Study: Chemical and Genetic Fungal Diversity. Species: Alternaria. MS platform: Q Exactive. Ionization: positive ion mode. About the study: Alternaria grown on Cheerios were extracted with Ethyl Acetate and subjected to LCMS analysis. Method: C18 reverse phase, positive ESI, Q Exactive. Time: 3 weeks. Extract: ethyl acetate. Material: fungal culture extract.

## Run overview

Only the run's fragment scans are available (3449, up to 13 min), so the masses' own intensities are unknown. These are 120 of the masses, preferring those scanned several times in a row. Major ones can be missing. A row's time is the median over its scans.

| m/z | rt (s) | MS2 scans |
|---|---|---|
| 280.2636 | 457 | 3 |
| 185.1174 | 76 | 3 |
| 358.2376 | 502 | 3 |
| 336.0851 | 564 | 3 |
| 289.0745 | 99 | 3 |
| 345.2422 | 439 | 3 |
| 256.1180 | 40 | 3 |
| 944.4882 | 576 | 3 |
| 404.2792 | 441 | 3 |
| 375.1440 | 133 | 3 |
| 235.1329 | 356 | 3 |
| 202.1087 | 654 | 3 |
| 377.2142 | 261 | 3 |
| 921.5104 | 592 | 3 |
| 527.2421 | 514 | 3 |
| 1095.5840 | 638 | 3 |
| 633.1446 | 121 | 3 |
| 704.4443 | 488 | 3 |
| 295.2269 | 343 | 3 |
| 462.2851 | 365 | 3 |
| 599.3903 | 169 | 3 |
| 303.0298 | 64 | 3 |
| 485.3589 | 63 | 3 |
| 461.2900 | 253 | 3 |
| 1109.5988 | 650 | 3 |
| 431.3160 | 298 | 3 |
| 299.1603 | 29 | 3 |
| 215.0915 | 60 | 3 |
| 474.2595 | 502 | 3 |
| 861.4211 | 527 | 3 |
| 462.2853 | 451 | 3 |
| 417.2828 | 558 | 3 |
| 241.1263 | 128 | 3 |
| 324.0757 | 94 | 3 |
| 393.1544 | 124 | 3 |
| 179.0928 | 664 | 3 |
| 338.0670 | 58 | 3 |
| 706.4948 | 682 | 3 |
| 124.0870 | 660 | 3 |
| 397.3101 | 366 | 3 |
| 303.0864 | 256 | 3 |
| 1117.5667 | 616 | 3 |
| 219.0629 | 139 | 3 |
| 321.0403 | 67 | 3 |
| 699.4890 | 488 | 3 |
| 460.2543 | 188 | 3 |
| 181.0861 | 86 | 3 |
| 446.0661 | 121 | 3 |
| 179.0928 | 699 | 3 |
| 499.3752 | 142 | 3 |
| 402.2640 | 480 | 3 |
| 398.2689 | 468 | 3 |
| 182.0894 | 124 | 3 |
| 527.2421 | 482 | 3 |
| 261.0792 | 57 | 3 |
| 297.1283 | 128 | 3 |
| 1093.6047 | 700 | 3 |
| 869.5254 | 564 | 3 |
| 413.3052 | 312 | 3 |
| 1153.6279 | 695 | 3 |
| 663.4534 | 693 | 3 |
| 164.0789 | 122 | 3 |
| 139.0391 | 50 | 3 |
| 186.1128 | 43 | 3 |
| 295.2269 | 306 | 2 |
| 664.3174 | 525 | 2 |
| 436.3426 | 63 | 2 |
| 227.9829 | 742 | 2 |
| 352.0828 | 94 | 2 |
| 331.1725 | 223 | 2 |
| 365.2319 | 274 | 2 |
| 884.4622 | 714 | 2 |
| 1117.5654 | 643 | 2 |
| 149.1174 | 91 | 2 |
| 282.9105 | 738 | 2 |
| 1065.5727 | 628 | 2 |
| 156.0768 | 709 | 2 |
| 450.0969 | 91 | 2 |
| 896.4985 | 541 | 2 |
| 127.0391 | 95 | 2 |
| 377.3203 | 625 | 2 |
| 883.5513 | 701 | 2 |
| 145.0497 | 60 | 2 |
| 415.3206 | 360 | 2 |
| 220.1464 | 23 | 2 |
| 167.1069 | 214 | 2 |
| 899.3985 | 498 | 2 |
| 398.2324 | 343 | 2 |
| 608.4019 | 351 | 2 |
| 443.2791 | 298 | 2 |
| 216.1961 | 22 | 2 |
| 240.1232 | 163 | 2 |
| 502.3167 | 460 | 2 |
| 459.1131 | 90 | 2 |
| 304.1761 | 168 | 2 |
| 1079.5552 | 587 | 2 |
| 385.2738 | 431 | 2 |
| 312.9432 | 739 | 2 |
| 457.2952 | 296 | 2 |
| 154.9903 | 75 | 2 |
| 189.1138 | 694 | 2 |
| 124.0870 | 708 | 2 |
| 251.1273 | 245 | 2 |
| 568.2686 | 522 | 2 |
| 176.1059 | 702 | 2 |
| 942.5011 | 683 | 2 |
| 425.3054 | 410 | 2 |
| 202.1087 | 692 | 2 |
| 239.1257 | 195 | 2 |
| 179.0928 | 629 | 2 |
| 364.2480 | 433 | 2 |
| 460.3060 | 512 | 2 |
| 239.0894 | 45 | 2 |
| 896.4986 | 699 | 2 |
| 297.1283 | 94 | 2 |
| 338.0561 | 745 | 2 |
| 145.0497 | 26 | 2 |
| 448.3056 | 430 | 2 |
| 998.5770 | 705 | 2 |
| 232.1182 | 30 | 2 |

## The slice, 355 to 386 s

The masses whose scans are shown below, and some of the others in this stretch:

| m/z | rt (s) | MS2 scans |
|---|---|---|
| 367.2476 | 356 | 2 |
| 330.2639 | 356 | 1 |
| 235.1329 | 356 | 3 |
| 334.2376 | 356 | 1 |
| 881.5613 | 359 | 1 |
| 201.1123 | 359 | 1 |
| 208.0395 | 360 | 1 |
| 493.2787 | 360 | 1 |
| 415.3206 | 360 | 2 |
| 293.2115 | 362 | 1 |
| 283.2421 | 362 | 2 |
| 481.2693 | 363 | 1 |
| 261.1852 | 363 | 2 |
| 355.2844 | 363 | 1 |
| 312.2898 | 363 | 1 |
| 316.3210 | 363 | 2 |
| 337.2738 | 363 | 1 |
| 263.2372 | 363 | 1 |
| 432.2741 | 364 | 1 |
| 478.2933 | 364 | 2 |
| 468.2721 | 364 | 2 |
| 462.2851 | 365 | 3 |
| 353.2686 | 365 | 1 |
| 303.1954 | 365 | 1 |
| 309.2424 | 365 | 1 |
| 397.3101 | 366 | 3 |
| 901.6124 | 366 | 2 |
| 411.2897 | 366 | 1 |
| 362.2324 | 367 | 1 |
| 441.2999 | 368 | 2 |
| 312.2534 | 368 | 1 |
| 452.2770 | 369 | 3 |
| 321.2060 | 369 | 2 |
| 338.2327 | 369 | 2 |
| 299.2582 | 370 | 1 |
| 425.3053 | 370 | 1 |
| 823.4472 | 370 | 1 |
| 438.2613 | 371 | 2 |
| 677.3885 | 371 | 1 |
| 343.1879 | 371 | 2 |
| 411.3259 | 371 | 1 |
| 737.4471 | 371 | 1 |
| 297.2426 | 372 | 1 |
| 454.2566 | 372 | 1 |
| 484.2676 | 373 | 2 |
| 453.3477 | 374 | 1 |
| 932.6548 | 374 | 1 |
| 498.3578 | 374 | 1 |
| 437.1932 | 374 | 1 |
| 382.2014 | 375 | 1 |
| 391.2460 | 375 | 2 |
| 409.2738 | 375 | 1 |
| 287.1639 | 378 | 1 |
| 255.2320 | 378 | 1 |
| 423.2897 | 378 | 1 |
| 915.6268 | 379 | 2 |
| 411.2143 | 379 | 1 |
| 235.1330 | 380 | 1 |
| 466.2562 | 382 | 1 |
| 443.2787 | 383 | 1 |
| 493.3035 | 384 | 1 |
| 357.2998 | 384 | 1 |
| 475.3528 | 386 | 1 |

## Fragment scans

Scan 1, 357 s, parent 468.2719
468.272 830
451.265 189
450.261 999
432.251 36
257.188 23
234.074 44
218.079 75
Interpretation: Likely formula C26H39NO5 ([M+Na]+, ion C26H39NNaO5+).
Assigned peaks:
218.079 C10H13NNaO3+
234.074 C10H13NNaO4+
450.261 C26H37NNaO4+ (loss of H2O)
468.272 C26H39NNaO5+ (precursor)

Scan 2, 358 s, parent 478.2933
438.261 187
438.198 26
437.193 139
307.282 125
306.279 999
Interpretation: Tentatively GP-NAE 18:2, CCCCCC=CCC=CCCCCCCCC(=O)NCCOP(=O)(O)OCC(O)CO or a related isomer (C23H44NO7P, [M+H]+). Likely class: Glycerophospholipids.
Assigned peaks:
306.279 C20H36NO+ (loss of C3H9O6P)
438.261 C20H41NO7P+ (loss of C3H4)

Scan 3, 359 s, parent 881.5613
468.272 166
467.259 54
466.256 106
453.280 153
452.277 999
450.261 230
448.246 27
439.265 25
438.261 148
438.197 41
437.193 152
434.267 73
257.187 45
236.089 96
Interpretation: Tentatively Antibiotic PF 1052, CCC(C)C1C(=O)C(=C(O)C2C3C(C)CC(C)CC3C=CC2C2(C)OC2C)C(=O)N1C or a related isomer (C26H39NO4, [2M+Na]+). This ion alone may not settle the call.
Assigned peaks:
236.089 C10H15NNaO4+
257.187 C16H26NaO+
434.267 C26H37NNaO3+
438.261 C25H37NNaO4+
450.261 C26H37NNaO4+
452.277 C26H39NNaO4+
466.256 C26H37NNaO5+
467.259 C32H35O3+
468.272 C26H39NNaO5+

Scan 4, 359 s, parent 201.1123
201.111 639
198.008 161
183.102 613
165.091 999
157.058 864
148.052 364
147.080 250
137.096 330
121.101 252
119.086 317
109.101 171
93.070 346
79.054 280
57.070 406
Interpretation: Likely formula C10H16O4 ([M+H]+, ion C10H17O4+).
Assigned peaks:
57.070 C4H9+ (loss of C6H8O4)
79.054 C6H7+ (loss of C4H10O4)
93.070 C7H9+ (loss of C3H8O4)
109.101 C8H13+ (loss of C2H4O4)
119.086 C9H11+
121.101 C9H13+ (loss of CH4O4)
137.096 C9H13O+ (loss of CH2O2 + H2O)
147.080 C10H11O+ (loss of 3 H2O)
165.091 C10H13O2+ (loss of 2 H2O)
183.102 C10H15O3+ (loss of H2O)
201.111 C10H17O4+ (precursor)

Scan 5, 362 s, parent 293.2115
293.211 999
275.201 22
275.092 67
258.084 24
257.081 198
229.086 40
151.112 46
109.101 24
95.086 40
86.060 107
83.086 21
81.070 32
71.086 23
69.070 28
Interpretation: Composition C18H29O3+; not identified further.

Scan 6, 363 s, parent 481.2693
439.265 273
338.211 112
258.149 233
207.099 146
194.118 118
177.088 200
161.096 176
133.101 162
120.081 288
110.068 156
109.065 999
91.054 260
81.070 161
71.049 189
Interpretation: Likely formula C28H33NO5 ([M+NH4]+, ion C28H37N2O5+).
Chance of each structure for C28H33NO5 [M+NH4]+:
CC1=CCC(=O)OC23C(=O)NC(Cc4ccccc4)C2C(C)C2(C)OC2C3C=CCC(C)C1=O, p=26%
Arundisin F, CC1=CCOC(=O)OC23C(=O)NC(Cc4ccccc4)C2C(C)C(C)=CC3C=CCC(C)C1=O, p=6%
cytochalasin Z17, CC1=CCC(=O)OC23C(=O)NC(Cc4ccccc4)C2C(C)=C(C)C(O)C3C=CCC(C)C1=O, p=5%
none of these, p=63%
Assigned peaks:
71.049 C4H7O+
81.070 C6H9+
91.054 C7H7+
109.065 C7H9O+
120.081 C8H10N+
133.101 C10H13+
161.096 C11H13O+
194.118 C11H16NO2+
258.149 C16H20NO2+
338.211 C22H28NO2+ (loss of C6H9NO3)

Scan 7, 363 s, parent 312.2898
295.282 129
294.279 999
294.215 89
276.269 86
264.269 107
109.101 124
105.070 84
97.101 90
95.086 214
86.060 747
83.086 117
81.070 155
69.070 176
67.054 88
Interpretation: Tentatively the lipid SPB 19:2;O2 (C19H37NO2, [M+H]+).
Assigned peaks:
67.054 C5H7+
69.070 C5H9+
81.070 C6H9+
83.086 C6H11+
86.060 C4H8NO+
95.086 C7H11+
97.101 C7H13+
105.070 C8H9+
109.101 C8H13+
264.269 C18H34N+ (loss of CH4O2)
276.269 C19H34N+ (loss of 2 H2O)
294.279 C19H36NO+ (loss of H2O)

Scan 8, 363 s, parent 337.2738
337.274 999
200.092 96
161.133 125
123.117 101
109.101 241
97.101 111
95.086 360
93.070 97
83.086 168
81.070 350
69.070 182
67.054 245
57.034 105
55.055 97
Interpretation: Tentatively the lipid MG 18:2 (C21H38O4, [M+H-H2O]+).
Assigned peaks:
55.055 C4H7+
57.034 C3H5O+
67.054 C5H7+
69.070 C5H9+
81.070 C6H9+
83.086 C6H11+
93.070 C7H9+
95.086 C7H11+
97.101 C7H13+
109.101 C8H13+
123.117 C9H15+
161.133 C12H17+ (loss of C9H20O3)
337.274 C21H37O3+ (precursor)

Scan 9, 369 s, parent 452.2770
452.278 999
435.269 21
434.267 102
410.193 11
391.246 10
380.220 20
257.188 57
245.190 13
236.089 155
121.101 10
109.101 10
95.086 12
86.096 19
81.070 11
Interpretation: Likely Antibiotic PF 1052, CCC(C)C1C(=O)C(=C(O)C2C3C(C)CC(C)CC3C=CC2C2(C)OC2C)C(=O)N1C or a close isomer (C26H39NO4, [M+Na]+).
Chance of each structure for C26H39NO4 [M+Na]+:
Antibiotic PF 1052, CCC(C)C1C(=O)C(=C(O)C2C3C(C)CC(C)CC3C=CC2C2(C)OC2C)C(=O)N1C, p=40%
C=C(C(C)O)C1C=CC2CC(C)CC(C)C2C1C(O)=C1C(=O)C(C(C)CC)N(C)C1=O, p=4%
Myceliothermophin F, CC=C(C)C1C(C)=CC2(C)CC(C)(O)CCC2C1C(=O)C1=CC(O)(CC(C)C)NC1=O, p=3%
none of these, p=53%
Assigned peaks:
81.070 C6H9+
86.096 C5H12N+
95.086 C7H11+
109.101 C8H13+
121.101 C9H13+
236.089 C10H15NNaO4+
245.190 C17H25O+
257.188 C16H26NaO+ (loss of C10H13NO3)
380.220 C22H31NNaO3+ (loss of C4H8O)
434.267 C26H37NNaO3+ (loss of H2O)
452.278 C26H39NNaO4+ (precursor)

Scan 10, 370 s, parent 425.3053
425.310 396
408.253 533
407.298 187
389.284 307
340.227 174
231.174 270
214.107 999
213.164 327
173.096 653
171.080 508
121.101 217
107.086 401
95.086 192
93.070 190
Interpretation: Composition C28H41O3+; not identified further. This scan alone may not settle the call.
Assigned peaks:
93.070 C7H9+
95.086 C7H11+
107.086 C8H11+
121.101 C9H13+
171.080 C12H11O+
173.096 C12H13O+
213.164 C16H21+
231.174 C16H23O+ (loss of C12H18O2)
389.284 C28H37O+ (loss of 2 H2O)
425.310 C28H41O3+ (precursor)

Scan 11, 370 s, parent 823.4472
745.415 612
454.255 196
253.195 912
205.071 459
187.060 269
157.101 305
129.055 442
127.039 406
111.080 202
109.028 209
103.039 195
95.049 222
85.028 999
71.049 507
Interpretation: Likely formula C43H66O15 ([M+H]+, ion C43H67O15+).
Assigned peaks:
71.049 C4H7O+
85.028 C4H5O2+
95.049 C6H7O+
103.039 C4H7O3+
109.028 C6H5O2+
111.080 C7H11O+
127.039 C6H7O3+
129.055 C6H9O3+
157.101 C12H13+
187.060 C8H11O5+
205.071 C8H13O6+
253.195 C19H25+
454.255 C24H38O8+•
745.415 C41H61O12+ (loss of C2H6O3)

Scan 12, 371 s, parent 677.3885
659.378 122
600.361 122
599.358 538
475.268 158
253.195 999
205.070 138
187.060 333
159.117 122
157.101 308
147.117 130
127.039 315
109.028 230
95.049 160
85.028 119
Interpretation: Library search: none. Tentative formulas, best first: C37H57O11+, score 0.84. Top candidate: [M+H]+ of C37H56O11. Assuming C37H57O11+: assigned product ions: 659.378 C37H55O10+, 599.358 C35H51O8+, 475.268 C27H39O7+, 253.195 C19H25+, 205.070 C8H13O6+, 187.060 C8H11O5+, 159.117 C12H15+, 157.101 C12H13+, 147.117 C11H15+, 127.039 C6H7O3+, 109.028 C6H5O2+, 95.049 C6H7O+, 85.028 C4H5O2+. Neutral losses: H2O to 659.378.

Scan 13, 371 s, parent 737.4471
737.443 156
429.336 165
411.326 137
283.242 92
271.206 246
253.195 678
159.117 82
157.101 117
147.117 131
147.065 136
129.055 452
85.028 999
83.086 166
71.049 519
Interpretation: Likely formula C40H64O12 ([M+H]+, ion C40H65O12+).
Assigned peaks:
71.049 C4H7O+
83.086 C6H11+
85.028 C4H5O2+
129.055 C6H9O3+
147.065 C6H11O4+
147.117 C11H15+
157.101 C12H13+
159.117 C12H15+
253.195 C19H25+
271.206 C19H27O+
283.242 C21H31+
411.326 C28H43O2+
429.336 C28H45O3+
737.443 C40H65O12+ (precursor)

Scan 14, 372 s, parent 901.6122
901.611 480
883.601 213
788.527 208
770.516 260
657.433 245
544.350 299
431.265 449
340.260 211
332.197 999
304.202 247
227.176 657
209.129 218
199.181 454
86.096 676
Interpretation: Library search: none. Formula: undetermined. Neutral losses: H2O to 883.601. Small ions: 86.096 C5H12N+. Possible markers: 86.096 (leucine or isoleucine immonium).

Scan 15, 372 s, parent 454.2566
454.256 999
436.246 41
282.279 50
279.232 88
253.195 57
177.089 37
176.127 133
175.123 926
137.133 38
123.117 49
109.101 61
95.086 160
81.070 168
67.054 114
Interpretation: Ion formula probably C25H37NNaO5+. This ion alone may not settle the call.

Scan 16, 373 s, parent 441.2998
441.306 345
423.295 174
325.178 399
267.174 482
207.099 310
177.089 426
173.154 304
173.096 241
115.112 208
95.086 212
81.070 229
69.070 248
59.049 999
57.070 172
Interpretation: Ion formula probably C28H41O4+.
Assigned peaks:
57.070 C4H9+
59.049 C3H7O+
69.070 C5H9+
81.070 C6H9+
95.086 C7H11+
115.112 C7H15O+
173.096 C12H13O+
173.154 C10H21O2+
267.174 C19H23O+ (loss of C9H18O3)

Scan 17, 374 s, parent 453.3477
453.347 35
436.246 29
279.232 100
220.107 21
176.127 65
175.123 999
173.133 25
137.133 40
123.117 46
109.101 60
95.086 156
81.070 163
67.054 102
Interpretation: Ion formula probably C29H45N2O2+.
Assigned peaks:
67.054 C5H7+
81.070 C6H9+
95.086 C7H11+
109.101 C8H13+
123.117 C9H15+
137.133 C10H17+
175.123 C11H15N2+
279.232 C18H31O2+ (loss of C11H14N2)
453.347 C29H45N2O2+ (precursor)

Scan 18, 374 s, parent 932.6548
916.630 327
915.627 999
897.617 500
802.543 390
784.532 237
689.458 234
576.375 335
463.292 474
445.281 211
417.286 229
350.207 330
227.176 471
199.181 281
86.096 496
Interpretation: Ion formula probably C48H86N9O9+.
Assigned peaks:
86.096 C5H12N+
199.181 C11H23N2O+
227.176 C12H23N2O2+
350.207 C18H28N3O4+
576.375 C30H50N5O6+
802.543 C42H72N7O8+ (loss of C6H14N2O)
897.617 C48H81N8O8+ (loss of H2O + NH3)
915.627 C48H83N8O9+ (loss of NH3)

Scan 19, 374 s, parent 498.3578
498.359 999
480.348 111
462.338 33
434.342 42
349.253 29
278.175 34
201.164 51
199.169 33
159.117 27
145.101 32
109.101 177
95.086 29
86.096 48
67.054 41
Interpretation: Composition C31H48NO4+; not identified further.
Assigned peaks:
67.054 C5H7+
86.096 C5H12N+
95.086 C7H11+
109.101 C8H13+
145.101 C11H13+
159.117 C12H15+
199.169 C12H23O2+
201.164 C15H21+
278.175 C16H24NO3+
349.253 C25H33O+ (loss of C6H15NO3)
434.342 C30H44NO+ (loss of CH2O2 + H2O)
462.338 C31H44NO2+ (loss of 2 H2O)
480.348 C31H46NO3+ (loss of H2O)
498.359 C31H48NO4+ (precursor)

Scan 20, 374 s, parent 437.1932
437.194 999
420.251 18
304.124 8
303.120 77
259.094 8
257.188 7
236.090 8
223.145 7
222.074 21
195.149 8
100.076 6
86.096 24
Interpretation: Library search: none. Formula: undetermined. Small ions: 100.076 C5H10NO+, 86.096 C5H12N+. Possible markers: 86.096 (leucine or isoleucine immonium).

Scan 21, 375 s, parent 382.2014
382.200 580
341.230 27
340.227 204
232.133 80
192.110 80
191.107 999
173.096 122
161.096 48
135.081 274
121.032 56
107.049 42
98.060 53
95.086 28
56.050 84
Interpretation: Composition C23H28NO4+; not identified further.
Assigned peaks:
56.050 C3H6N+
98.060 C5H8NO+
107.049 C7H7O+
135.081 C9H11O+
161.096 C11H13O+
173.096 C12H13O+
191.107 C12H15O2+ (loss of C11H13NO2)
232.133 C14H18NO2+ (loss of C9H10O2)
382.200 C23H28NO4+ (precursor)

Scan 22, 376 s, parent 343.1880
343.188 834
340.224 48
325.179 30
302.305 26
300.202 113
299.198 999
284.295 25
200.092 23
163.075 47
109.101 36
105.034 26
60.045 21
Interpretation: Likely formula C19H28O4 ([M+Na]+, ion C19H28NaO4+).
Assigned peaks:
163.075 C10H11O2+ (loss of C9H17NaO2)
299.198 C18H28NaO2+ (loss of CO2)
343.188 C19H28NaO4+ (precursor)

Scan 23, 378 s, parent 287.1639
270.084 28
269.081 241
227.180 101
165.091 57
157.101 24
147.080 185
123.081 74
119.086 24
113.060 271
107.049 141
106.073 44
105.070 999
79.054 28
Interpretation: Likely formula C18H22O3 ([M+H]+, ion C18H23O3+).
Assigned peaks:
105.070 C8H9+ (loss of C10H14O3)
107.049 C7H7O+ (loss of C11H16O2)
113.060 C6H9O2+ (loss of C12H14O)
123.081 C8H11O+ (loss of C10H12O2)
147.080 C10H11O+ (loss of C8H12O2)
165.091 C10H13O2+ (loss of C8H10O)

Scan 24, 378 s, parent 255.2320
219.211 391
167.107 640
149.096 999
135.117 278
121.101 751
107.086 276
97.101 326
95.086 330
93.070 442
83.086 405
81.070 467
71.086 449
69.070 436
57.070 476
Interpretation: Composition C16H31O2+; not identified further.
Assigned peaks:
57.070 C4H9+ (loss of C12H22O2)
69.070 C5H9+ (loss of C11H22O2)
71.086 C5H11+ (loss of C11H20O2)
81.070 C6H9+ (loss of C10H22O2)
83.086 C6H11+ (loss of C10H20O2)
93.070 C7H9+
95.086 C7H11+ (loss of C9H20O2)
97.101 C7H13+ (loss of C9H18O2)
107.086 C8H11+
121.101 C9H13+
135.117 C10H15+
219.211 C16H27+ (loss of 2 H2O)

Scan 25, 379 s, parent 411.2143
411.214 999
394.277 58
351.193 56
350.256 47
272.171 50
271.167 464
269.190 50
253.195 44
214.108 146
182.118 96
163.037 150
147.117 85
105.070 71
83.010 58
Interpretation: Likely formula C23H32O5 ([M+Na]+, ion C23H32NaO5+).
Chance of each structure for C23H32O5 [M+Na]+:
Tricycloalternarene b, CC(=O)OCC(C)=CCCC(C)C1=CCC2(C)OC3=C(CC12)C(=O)C(O)CC3, p=10%
none of these, p=90%
Assigned peaks:
83.010 C2H4NaO2+
105.070 C8H9+
147.117 C11H15+
163.037 C7H8NaO3+
253.195 C19H25+ (loss of C4H7NaO5)
269.190 C19H25O+ (loss of C4H7NaO4)
271.167 C16H24NaO2+ (loss of C7H8O3)
351.193 C21H28NaO3+ (loss of C2H4O2)
411.214 C23H32NaO5+ (precursor)

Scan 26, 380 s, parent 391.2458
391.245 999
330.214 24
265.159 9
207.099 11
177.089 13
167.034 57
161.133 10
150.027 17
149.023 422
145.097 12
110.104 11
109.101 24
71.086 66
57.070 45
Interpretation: Likely formula C21H36O5 ([M+Na]+, ion C21H36NaO5+). This scan alone may not settle the call.
Assigned peaks:
57.070 C4H9+
71.086 C5H11+
109.101 C8H13+
149.023 C8H5O3+
167.034 C8H7O4+
391.245 C21H36NaO5+ (precursor)

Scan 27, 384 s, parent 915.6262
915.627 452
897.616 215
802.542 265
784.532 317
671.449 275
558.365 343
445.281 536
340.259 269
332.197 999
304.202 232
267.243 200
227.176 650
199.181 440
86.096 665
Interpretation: Likely formula C48H82N8O9 ([M+H]+, ion C48H83N8O9+). This scan alone may not settle the call.
Assigned peaks:
86.096 C5H12N+
199.181 C11H23N2O+
227.176 C12H23N2O2+
267.243 C16H31N2O+
304.202 C17H26N3O2+
332.197 C18H26N3O3+
340.259 C18H34N3O3+
671.449 C36H59N6O6+
784.532 C42H70N7O7+ (loss of C6H13NO2)
802.542 C42H72N7O8+ (loss of C6H11NO)
897.616 C48H81N8O8+ (loss of H2O)
915.627 C48H83N8O9+ (precursor)

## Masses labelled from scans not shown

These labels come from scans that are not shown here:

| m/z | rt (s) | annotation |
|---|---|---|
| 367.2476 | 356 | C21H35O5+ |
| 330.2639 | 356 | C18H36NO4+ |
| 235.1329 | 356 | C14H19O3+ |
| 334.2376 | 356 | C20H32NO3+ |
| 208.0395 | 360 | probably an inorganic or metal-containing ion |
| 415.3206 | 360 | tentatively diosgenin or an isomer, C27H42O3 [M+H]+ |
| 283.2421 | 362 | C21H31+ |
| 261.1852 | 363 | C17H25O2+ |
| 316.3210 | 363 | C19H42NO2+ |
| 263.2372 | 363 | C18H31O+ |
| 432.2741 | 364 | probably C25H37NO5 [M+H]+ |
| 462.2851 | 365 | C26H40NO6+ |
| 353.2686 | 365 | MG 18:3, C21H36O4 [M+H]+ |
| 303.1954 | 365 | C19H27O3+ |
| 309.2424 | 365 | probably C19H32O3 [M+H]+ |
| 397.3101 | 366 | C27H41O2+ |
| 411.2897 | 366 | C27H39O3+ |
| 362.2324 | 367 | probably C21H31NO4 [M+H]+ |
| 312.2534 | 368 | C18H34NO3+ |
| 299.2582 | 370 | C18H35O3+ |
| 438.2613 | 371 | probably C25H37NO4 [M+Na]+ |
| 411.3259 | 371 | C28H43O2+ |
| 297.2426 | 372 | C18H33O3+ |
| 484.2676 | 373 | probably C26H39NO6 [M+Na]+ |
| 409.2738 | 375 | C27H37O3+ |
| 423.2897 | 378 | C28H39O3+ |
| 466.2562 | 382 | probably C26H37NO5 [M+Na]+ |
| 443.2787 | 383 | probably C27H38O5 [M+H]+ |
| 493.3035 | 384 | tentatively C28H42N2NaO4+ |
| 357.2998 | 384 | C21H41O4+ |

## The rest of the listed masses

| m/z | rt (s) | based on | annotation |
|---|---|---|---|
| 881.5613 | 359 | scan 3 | tentatively Antibiotic PF 1052 or an isomer, C26H39NO4 [2M+Na]+ |
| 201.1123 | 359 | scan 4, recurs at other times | probably C10H16O4 [M+H]+ (perhaps background, or a peak's tail) |
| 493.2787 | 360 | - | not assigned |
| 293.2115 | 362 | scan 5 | probably C18H29O3+ |
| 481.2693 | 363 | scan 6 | probably C28H33NO5 [M+NH4]+ |
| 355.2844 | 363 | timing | probably [M+H]+ of the molecule that gives 337.2738 (tentatively MG 18:2) |
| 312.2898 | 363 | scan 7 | tentatively SPB 19:2;O2, C19H37NO2 [M+H]+ |
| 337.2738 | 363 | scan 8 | tentatively MG 18:2, C21H38O4 [M+H-H2O]+ |
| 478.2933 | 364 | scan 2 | tentatively GP-NAE 18:2 or an isomer, C23H44NO7P [M+H]+ |
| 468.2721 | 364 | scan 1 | probably C26H39NO5 [M+Na]+ |
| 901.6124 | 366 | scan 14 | not assigned |
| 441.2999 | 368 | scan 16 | tentatively C28H41O4+ |
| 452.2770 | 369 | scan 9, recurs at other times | likely Antibiotic PF 1052 or an isomer, C26H39NO4 [M+Na]+ (perhaps background, or a peak's tail) |
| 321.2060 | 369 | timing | probably [M+H]+ of the molecule that gives 343.1879 (C19H28O4) |
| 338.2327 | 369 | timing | probably [M+NH4]+ of the molecule that gives 343.1879 (C19H28O4) |
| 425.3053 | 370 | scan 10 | probably C28H41O3+ |
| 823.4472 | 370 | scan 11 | probably C43H66O15 [M+H]+ |
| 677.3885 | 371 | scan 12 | not assigned |
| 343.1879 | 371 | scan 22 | probably C19H28O4 [M+Na]+ |
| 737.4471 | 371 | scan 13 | probably C40H64O12 [M+H]+ |
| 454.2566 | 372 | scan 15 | tentatively C25H37NNaO5+ |
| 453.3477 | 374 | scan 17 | tentatively C29H45N2O2+ |
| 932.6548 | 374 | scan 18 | tentatively C48H86N9O9+ |
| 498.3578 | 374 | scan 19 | C31H48NO4+ |
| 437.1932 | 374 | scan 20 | not assigned |
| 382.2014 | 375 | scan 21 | C23H28NO4+ |
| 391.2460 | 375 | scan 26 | probably C21H36O5 [M+Na]+ |
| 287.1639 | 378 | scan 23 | probably C18H22O3 [M+H]+ |
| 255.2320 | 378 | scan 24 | C16H31O2+ |
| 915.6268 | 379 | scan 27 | probably C48H82N8O9 [M+H]+ |
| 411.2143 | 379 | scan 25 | probably C23H32O5 [M+Na]+ |
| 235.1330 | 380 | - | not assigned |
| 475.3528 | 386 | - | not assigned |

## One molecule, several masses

- At 363 s, 2 masses probably come from one molecule, tentatively MG 18:2 (C21H38O4): 337.2738 [M+H-H2O]+ and 355.2844 [M+H]+.
- At 371 s, 3 masses probably come from one molecule, C19H28O4: 343.1879 [M+Na]+, 321.2060 [M+H]+ and 338.2327 [M+NH4]+.